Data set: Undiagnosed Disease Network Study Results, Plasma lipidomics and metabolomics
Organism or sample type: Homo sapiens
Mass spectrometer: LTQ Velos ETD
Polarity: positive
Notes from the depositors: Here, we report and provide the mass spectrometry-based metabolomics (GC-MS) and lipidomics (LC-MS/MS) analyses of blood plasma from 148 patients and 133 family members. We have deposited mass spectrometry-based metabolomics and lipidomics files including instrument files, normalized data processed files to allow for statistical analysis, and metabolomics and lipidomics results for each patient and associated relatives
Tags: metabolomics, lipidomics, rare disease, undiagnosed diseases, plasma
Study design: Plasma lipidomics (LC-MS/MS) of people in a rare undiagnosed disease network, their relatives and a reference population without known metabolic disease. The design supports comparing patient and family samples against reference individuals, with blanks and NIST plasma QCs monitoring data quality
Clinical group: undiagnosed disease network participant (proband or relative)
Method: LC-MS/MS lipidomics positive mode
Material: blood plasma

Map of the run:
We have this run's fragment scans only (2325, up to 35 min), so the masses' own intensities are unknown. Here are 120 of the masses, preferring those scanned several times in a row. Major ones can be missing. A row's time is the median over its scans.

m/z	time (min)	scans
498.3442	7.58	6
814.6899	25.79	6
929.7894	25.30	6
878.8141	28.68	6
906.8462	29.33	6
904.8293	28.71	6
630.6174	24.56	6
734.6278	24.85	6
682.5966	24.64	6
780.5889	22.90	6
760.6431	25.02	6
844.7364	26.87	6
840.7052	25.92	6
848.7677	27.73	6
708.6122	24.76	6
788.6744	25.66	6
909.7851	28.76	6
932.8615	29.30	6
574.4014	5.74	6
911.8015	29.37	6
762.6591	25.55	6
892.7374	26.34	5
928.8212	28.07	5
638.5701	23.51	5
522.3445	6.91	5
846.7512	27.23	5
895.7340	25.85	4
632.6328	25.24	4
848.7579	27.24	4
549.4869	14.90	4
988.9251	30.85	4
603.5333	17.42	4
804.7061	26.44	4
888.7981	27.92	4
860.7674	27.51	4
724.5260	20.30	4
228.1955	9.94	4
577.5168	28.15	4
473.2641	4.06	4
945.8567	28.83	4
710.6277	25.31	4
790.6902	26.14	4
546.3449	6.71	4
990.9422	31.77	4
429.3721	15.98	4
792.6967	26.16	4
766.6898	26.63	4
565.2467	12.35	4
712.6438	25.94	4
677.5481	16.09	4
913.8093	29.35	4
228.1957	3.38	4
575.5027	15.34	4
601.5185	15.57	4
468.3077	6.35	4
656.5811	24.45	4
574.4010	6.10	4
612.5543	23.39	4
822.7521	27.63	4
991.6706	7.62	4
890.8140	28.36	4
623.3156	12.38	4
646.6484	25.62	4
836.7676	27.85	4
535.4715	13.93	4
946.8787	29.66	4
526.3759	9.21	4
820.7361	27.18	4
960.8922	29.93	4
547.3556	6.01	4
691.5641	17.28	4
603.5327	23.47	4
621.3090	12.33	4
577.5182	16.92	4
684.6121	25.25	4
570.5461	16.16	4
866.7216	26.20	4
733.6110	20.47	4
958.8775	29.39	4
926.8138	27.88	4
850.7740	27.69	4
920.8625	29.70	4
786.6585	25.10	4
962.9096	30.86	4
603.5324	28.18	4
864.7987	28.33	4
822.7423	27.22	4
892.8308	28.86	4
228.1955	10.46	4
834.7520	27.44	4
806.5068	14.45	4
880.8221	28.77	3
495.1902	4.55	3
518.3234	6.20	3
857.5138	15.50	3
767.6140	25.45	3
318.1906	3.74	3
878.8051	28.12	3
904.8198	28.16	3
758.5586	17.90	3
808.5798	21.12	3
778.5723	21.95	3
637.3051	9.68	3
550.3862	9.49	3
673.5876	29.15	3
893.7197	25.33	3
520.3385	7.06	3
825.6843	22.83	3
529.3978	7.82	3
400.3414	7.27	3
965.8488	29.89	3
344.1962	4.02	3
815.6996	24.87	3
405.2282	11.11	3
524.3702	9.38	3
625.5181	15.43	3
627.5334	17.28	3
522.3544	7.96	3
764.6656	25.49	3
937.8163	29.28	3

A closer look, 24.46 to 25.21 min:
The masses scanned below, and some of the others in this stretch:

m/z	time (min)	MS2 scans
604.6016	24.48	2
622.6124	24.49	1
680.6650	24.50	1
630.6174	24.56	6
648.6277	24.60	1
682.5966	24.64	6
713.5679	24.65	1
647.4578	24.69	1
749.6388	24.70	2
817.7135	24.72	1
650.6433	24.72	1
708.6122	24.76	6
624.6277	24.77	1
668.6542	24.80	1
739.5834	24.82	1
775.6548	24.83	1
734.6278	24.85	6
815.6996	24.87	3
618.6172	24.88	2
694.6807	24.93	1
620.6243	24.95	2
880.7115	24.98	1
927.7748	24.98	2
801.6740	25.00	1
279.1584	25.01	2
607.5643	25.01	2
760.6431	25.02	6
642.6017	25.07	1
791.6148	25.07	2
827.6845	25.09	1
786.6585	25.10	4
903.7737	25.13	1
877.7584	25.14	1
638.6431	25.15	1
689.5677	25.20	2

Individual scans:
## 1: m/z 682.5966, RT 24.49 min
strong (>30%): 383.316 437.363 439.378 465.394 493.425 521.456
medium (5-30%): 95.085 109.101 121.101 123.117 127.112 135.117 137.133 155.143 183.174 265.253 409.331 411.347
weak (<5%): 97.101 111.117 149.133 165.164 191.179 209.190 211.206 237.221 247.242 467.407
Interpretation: Level 3: TG 38:1 | C41H76O6 | [M+NH4]+.
Annotated peaks: 521.456 C33H61O4+; 493.425 C31H57O4+; 467.407 C29H55O4+; 465.394 C29H53O4+; 439.378 C27H51O4+; 437.363 C27H49O4+; 411.347 C25H47O4+; 409.331 C25H45O4+; 383.316 C23H43O4+; 265.253 C18H33O+; 209.190 C14H25O+; 183.174 C12H23O+; 155.143 C10H19O+; 137.133 C10H17+; 135.117 C10H15+; 127.112 C8H15O+; 123.117 C9H15+; 121.101 C9H13+; 111.117 C8H15+; 109.101 C8H13+; 97.101 C7H13+; 95.085 C7H11+

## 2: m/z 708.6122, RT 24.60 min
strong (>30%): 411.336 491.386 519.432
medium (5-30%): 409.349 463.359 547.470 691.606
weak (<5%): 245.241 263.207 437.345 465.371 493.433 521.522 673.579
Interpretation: The ion is C43H82NO6+. This scan alone may not settle the call.

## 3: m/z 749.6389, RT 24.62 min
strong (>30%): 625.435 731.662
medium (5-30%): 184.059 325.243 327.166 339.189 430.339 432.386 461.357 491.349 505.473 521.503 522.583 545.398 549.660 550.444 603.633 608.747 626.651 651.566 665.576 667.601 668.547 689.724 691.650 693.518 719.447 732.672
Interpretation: The ion is C45H85N2O6+. Another ion of the same compound would help confirm this.

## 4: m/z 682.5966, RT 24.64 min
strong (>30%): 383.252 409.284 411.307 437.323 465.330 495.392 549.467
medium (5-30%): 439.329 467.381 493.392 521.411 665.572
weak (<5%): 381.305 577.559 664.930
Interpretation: The ion is C41H80NO6+. This scan alone may not settle the call. Much of the strong signal is not assigned to this ion.

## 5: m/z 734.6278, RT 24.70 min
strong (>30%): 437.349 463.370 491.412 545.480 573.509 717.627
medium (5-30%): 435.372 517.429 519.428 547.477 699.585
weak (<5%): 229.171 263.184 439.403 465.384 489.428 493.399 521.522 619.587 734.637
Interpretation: The ion is C45H84NO6+. Estimated probability 1.00.
Annotated peaks: 734.637 C45H84NO6+ precursor; 717.627 C45H83NO5+•; 573.509 C34H69O6+; 545.480 C35H63NO3+•; 519.428 C32H57NO4+•; 437.349 C26H47NO4+•

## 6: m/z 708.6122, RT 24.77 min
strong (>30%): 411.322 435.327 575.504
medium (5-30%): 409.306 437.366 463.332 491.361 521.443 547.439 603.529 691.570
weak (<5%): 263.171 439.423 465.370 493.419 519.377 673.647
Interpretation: The ion is C43H82NO6+. This scan alone may not settle the call. Much of the strong signal is not assigned to this ion.

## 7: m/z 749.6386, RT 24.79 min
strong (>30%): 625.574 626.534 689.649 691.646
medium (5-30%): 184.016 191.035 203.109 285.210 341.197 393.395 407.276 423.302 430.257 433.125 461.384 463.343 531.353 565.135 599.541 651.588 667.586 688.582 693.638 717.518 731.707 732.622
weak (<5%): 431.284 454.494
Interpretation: The ion is C45H85N2O6+. Another ion of the same compound would help confirm this. Estimated probability 0.92.
Annotated peaks: 693.638 C44H85O5+; 667.586 C41H79O6+; 626.534 C37H72NO6+; 625.574 C39H77O5+; 599.541 C40H71O3+; 463.343 C28H47O5+; 461.384 C26H53O6+; 341.197 C18H29O6+

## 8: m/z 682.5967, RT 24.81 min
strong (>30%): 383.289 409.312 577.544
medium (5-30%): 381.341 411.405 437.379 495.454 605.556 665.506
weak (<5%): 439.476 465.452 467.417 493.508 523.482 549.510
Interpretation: The ion is C41H80NO6+. This scan alone may not settle the call. Much of the strong signal is not assigned to this ion.

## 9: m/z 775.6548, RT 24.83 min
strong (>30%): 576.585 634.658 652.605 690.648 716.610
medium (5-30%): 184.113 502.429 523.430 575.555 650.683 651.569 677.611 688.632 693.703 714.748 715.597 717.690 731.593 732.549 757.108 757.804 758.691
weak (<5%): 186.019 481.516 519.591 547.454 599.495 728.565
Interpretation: The ion is C47H87N2O6+. Another ion of the same compound would help confirm this.

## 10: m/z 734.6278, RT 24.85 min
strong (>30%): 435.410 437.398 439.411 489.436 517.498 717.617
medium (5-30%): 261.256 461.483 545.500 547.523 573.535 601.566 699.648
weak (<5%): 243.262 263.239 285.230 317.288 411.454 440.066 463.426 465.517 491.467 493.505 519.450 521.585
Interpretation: Best ion formula, uncertain: C45H84NO6+.

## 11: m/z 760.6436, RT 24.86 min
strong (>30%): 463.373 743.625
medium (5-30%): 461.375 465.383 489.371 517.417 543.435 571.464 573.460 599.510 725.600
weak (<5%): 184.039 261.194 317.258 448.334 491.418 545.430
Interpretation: The ion is C47H86NO6+. This scan alone may not settle the call.

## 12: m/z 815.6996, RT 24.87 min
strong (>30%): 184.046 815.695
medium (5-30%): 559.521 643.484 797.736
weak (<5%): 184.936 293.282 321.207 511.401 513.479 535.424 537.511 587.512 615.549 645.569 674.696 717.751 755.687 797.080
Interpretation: Best ion formula, uncertain: C47H96N2O6P+. Much of the strong signal is not assigned to this ion.

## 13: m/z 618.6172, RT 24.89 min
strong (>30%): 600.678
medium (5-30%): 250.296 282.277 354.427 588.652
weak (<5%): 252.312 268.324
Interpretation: The ion is C41H80NO2+. This scan alone may not settle the call. Much of the strong signal is not assigned to this ion.

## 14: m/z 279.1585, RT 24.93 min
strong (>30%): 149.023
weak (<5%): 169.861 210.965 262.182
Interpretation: Ion C16H23O4+, likely [M+H]+ of C16H22O4; structure open. Estimated probability 0.79. Likely class: Benzene and substituted derivatives.
Ranked candidates for C16H22O4 [M+H]+: Dibutyl phthalate, CCCCOC(=O)c1ccccc1C(=O)OCCCC 0.27; Octyl hydrogen phthalate, CCCCCCCCOC(=O)c1ccccc1C(=O)O 0.07; Diisobutyl phthalate, CC(C)COC(=O)c1ccccc1C(=O)OCC(C)C 0.07; none of these 0.59
Annotated peaks: 149.023 C8H5O3+

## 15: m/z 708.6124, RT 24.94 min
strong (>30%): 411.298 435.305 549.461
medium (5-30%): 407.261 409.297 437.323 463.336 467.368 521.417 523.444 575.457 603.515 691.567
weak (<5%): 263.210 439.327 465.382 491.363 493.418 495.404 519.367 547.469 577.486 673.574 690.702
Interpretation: The ion is C43H82NO6+. This scan alone may not settle the call. Much of the strong signal is not assigned to this ion.

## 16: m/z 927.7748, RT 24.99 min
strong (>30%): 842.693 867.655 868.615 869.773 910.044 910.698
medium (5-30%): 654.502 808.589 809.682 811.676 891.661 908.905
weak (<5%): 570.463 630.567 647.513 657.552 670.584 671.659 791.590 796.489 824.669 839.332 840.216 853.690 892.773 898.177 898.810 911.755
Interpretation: Best ion formula, uncertain: C57H103N2O7+. Another ion of the same compound would help confirm this.

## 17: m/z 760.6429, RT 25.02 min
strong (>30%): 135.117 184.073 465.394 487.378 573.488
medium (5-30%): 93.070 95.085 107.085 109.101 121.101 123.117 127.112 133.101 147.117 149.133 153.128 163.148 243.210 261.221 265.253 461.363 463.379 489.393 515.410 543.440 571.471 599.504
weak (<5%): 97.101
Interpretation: triacylglycerol; TG 44:4; C47H82O6; [M+NH4]+.
Annotated peaks: 599.504 C39H67O4+; 573.488 C37H65O4+; 571.471 C37H63O4+; 543.440 C35H59O4+; 515.410 C33H55O4+; 489.393 C31H53O4+; 487.378 C31H51O4+; 465.394 C29H53O4+; 463.379 C29H51O4+; 461.363 C29H49O4+; 265.253 C18H33O+; 261.221 C18H29O+; 243.210 C18H27+; 163.148 C12H19+; 153.128 C10H17O+; 149.133 C11H17+; 147.117 C11H15+; 135.117 C10H15+; 133.101 C10H13+; 127.112 C8H15O+; 123.117 C9H15+; 121.101 C9H13+; 109.101 C8H13+; 107.085 C8H11+; 97.101 C7H13+; 95.085 C7H11+; 93.070 C7H9+

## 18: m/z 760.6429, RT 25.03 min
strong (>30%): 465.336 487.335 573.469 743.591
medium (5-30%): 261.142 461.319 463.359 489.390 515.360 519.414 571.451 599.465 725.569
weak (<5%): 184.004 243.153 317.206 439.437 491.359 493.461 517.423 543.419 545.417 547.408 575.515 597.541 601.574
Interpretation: The ion is C47H86NO6+. This scan alone may not settle the call. Much of the strong signal is not assigned to this ion.

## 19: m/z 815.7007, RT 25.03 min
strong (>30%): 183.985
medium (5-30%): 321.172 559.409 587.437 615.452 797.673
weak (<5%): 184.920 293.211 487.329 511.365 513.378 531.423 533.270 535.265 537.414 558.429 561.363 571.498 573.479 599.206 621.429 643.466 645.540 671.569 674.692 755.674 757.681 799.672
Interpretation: Best ion formula, uncertain: C47H96N2O6P+. This scan alone may not settle the call.

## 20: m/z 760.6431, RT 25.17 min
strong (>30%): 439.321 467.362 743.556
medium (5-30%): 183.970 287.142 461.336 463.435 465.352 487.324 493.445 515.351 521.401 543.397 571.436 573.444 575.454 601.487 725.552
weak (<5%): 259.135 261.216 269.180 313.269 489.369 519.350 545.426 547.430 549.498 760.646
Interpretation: The ion is C47H86NO6+. This scan alone may not settle the call. Much of the strong signal is not assigned to this ion.

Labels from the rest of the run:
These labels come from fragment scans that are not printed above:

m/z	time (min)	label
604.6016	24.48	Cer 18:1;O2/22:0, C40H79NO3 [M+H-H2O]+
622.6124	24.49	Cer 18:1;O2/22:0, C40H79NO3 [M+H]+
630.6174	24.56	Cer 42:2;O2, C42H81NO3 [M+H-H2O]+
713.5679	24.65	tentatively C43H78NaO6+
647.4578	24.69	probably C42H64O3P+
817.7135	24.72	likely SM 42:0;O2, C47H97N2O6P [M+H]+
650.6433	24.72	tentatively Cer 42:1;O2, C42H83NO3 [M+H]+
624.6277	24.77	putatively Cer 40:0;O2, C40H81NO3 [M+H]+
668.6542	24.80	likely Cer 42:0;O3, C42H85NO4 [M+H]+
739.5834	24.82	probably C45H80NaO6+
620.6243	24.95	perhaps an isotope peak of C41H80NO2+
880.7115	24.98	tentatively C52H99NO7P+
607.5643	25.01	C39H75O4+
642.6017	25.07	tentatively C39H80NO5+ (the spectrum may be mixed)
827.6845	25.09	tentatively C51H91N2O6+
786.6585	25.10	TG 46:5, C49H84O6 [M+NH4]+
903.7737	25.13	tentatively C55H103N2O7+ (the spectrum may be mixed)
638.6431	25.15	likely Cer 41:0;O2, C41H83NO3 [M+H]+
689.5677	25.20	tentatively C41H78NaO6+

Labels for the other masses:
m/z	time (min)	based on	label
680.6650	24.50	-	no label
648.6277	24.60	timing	probably [M+H]+ of the molecule that gives 630.6174 (Cer 42:2;O2)
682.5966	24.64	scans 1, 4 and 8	TG 38:1, C41H76O6 [M+NH4]+
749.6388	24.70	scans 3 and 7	probably C45H85N2O6+
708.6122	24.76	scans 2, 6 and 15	probably C43H82NO6+
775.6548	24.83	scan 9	probably C47H87N2O6+
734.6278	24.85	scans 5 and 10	C45H84NO6+
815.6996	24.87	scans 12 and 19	tentatively C47H96N2O6P+ (the spectrum may be mixed)
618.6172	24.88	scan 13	probably C41H80NO2+ (the spectrum may be mixed)
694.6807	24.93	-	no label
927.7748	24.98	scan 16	tentatively C57H103N2O7+
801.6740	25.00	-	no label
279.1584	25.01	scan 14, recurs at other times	probably C16H22O4 [M+H]+ (perhaps background, or a peak's tail)
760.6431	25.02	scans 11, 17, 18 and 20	TG 44:4, C47H82O6 [M+NH4]+
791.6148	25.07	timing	probably [M+Na]+ of the molecule that gives 786.6585 (TG 46:5)
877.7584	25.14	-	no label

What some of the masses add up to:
- At 24.56 min, 2 masses probably come from one molecule, Cer 42:2;O2 (C42H81NO3): 630.6174 [M+H-H2O]+ and 648.6277 [M+H]+.
- At 25.10 min, 2 masses probably come from one molecule, TG 46:5 (C49H84O6): 786.6585 [M+NH4]+ and 791.6148 [M+Na]+.